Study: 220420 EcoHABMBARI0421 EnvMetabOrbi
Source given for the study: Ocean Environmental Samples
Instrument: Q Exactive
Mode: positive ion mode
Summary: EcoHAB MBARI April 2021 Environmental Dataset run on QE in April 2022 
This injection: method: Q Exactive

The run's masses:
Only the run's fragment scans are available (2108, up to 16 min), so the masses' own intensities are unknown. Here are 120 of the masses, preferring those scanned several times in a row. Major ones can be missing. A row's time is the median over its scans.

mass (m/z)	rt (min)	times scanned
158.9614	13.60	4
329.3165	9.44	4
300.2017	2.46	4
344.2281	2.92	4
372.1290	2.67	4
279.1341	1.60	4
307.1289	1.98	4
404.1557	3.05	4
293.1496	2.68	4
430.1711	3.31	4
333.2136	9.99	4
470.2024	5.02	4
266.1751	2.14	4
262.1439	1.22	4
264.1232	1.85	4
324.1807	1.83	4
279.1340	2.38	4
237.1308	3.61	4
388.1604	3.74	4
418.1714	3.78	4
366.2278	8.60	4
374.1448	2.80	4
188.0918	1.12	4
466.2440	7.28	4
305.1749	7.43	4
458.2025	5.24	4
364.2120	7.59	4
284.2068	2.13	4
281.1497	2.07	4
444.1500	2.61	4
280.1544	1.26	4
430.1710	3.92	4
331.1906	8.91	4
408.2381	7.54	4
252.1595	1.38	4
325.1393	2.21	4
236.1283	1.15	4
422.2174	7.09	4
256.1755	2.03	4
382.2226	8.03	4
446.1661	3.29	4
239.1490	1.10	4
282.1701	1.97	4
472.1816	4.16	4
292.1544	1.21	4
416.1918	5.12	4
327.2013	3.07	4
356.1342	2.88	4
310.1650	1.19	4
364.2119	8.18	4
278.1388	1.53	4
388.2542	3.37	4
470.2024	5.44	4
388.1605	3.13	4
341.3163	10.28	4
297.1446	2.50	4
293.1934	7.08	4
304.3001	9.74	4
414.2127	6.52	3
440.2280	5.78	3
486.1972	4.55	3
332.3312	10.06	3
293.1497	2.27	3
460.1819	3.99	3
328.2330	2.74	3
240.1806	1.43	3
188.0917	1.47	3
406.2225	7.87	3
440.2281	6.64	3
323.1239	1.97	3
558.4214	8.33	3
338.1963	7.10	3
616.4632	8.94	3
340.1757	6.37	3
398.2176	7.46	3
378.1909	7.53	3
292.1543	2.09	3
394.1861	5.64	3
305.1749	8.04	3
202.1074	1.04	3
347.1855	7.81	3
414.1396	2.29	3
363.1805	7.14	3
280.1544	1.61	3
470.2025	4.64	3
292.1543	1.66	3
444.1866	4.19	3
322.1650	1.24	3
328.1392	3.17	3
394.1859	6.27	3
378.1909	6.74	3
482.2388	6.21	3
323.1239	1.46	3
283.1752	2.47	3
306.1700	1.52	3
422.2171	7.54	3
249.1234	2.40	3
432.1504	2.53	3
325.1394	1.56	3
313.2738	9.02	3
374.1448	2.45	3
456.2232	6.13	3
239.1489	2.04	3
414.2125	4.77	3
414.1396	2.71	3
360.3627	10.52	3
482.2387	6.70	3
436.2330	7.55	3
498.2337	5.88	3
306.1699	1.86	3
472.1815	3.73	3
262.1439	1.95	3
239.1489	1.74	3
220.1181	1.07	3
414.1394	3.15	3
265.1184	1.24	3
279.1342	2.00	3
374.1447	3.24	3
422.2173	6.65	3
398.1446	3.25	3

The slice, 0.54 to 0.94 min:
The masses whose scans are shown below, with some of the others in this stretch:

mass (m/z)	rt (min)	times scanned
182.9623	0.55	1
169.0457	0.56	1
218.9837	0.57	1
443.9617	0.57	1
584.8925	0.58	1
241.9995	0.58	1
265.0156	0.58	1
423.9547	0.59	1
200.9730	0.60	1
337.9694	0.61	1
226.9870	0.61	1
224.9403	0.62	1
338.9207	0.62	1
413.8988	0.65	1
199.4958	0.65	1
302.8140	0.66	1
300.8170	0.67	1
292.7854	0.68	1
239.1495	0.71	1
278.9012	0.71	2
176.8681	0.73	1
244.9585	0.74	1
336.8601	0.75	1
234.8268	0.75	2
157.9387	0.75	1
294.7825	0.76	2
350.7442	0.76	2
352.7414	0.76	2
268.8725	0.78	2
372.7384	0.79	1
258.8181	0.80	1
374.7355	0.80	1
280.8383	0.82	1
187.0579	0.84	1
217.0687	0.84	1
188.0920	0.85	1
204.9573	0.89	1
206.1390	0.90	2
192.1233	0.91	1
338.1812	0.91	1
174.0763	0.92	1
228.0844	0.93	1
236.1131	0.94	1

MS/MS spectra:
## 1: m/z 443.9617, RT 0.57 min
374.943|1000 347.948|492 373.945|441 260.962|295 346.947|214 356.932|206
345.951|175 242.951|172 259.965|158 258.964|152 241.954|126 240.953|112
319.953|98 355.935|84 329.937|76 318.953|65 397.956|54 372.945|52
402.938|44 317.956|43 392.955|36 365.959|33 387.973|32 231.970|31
Likely inorganic or metal-containing ion. Estimated probability 0.80.

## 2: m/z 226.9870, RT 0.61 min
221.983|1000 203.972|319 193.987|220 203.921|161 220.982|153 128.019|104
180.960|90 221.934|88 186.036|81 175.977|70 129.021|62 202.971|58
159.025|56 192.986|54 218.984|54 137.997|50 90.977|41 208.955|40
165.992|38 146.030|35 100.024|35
Likely inorganic or metal-containing ion. Estimated probability 0.80.

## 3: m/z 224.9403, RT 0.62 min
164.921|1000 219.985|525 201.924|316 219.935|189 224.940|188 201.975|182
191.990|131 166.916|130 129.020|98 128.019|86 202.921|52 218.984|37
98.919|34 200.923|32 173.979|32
Likely inorganic or metal-containing ion. Estimated probability 0.80.

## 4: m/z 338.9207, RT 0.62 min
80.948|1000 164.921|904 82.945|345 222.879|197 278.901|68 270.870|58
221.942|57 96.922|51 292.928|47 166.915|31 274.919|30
Likely inorganic or metal-containing ion. Estimated probability 0.80.

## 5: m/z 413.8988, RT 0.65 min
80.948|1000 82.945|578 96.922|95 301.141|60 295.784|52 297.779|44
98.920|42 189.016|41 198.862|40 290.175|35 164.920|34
Likely inorganic or metal-containing ion. Estimated probability 0.80.

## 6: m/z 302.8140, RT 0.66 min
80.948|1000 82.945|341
Likely inorganic or metal-containing ion. Estimated probability 0.80.

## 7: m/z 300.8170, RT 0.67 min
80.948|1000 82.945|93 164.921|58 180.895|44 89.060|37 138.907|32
Likely inorganic or metal-containing ion. Estimated probability 0.65.

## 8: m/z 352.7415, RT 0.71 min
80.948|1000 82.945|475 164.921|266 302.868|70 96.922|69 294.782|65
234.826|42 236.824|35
Likely inorganic or metal-containing ion. Estimated probability 0.80.

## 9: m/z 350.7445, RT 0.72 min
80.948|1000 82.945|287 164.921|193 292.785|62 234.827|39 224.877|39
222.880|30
Likely inorganic or metal-containing ion. Estimated probability 0.80.

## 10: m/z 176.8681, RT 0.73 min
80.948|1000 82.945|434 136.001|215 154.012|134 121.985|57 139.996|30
Likely inorganic or metal-containing ion. A better scan would help confirm this. Estimated probability 0.78.

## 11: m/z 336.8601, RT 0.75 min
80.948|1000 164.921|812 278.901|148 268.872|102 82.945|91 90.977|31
Likely inorganic or metal-containing ion. Estimated probability 0.80.

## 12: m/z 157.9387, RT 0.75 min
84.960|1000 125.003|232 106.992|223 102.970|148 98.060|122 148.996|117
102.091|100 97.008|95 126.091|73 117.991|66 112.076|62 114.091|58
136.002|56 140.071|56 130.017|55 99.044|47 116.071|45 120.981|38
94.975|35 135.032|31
Unassigned.

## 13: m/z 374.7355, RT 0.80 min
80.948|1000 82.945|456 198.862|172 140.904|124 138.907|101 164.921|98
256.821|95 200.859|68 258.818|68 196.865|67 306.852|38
Likely inorganic or metal-containing ion. Estimated probability 0.80.

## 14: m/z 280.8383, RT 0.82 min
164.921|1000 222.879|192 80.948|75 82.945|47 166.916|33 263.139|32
Likely inorganic or metal-containing ion. Estimated probability 0.80.

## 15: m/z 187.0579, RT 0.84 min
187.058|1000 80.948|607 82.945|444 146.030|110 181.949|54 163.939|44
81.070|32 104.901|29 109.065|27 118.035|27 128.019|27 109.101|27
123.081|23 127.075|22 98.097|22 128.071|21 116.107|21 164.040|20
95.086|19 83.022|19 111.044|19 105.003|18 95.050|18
Tentative composition C6H12NaO5+. A better scan would help confirm this. Much of the strong signal is not assigned to this ion.

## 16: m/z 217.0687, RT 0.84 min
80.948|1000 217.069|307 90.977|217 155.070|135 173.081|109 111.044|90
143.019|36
Likely inorganic or metal-containing ion. Estimated probability 0.80.

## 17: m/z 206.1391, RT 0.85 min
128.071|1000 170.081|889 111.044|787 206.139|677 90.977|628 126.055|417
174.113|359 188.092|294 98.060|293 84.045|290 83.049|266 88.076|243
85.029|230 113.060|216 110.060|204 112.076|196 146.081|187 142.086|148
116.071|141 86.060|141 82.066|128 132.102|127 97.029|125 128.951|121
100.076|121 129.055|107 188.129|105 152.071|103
Peaks explained: 174.113 C8H16NO3+, 128.071 C6H10NO2+, 126.055 C6H8NO2+, 111.044 C6H7O2+. The ion is C9H20NO4+. Estimated probability 1.00.

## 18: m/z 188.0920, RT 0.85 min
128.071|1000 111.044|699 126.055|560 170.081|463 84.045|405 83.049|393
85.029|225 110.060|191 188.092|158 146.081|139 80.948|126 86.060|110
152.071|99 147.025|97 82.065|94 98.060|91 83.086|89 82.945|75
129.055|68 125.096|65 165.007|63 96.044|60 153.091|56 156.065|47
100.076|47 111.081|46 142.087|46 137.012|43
The ion is C8H14NO4+. Estimated probability 1.00. Class: Organooxygen compounds.

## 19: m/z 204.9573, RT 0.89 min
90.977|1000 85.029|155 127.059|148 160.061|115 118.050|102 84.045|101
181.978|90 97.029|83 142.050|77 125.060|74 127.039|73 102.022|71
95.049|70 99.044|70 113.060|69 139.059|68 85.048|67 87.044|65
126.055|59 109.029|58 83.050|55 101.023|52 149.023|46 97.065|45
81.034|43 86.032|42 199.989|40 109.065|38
No confident match or formula.

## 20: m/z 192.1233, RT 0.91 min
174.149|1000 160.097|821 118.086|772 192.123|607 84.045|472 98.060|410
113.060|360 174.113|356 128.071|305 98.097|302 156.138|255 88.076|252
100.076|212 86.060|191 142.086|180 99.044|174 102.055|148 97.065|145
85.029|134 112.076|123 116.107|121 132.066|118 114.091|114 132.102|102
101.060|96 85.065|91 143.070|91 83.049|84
Mass differences fit H2O to 174.113, CH4O to 160.097, C2H4O2 to 132.102. Likely formula C8H17NO4 ([M+H]+, ion C8H18NO4+). Estimated probability 0.88. Class: Organooxygen compounds.

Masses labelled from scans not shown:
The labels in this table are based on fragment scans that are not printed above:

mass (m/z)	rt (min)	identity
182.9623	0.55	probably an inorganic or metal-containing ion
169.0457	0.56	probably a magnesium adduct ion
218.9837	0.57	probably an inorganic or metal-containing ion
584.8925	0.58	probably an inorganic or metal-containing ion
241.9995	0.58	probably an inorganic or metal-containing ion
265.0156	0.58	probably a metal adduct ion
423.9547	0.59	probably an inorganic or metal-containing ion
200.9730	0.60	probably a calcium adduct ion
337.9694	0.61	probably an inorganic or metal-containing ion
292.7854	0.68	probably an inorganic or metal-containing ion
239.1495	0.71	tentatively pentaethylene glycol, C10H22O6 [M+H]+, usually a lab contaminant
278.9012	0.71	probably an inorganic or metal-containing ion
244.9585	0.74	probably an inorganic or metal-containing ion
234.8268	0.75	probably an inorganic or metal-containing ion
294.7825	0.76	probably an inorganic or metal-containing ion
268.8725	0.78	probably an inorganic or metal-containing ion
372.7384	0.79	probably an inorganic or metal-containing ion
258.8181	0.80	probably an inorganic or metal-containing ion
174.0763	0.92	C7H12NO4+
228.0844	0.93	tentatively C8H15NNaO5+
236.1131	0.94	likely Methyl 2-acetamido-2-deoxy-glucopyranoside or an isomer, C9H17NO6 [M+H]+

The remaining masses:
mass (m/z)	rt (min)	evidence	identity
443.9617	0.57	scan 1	probably an inorganic or metal-containing ion
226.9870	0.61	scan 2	probably an inorganic or metal-containing ion
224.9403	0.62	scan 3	probably an inorganic or metal-containing ion
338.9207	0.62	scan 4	probably an inorganic or metal-containing ion
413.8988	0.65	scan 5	probably an inorganic or metal-containing ion
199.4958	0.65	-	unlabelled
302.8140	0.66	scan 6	probably an inorganic or metal-containing ion
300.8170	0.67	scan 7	probably an inorganic or metal-containing ion
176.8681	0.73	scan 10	probably an inorganic or metal-containing ion
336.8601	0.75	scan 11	probably an inorganic or metal-containing ion
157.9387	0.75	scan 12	unlabelled
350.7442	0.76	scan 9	probably an inorganic or metal-containing ion
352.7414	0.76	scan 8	probably an inorganic or metal-containing ion
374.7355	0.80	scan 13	probably an inorganic or metal-containing ion
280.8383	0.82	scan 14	probably an inorganic or metal-containing ion
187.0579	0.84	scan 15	tentatively C6H12NaO5+ (the spectrum may be mixed)
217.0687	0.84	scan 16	probably an inorganic or metal-containing ion
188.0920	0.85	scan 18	C8H14NO4+
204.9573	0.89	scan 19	unlabelled
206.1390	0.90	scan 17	C9H20NO4+
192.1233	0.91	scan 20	probably C8H17NO4 [M+H]+
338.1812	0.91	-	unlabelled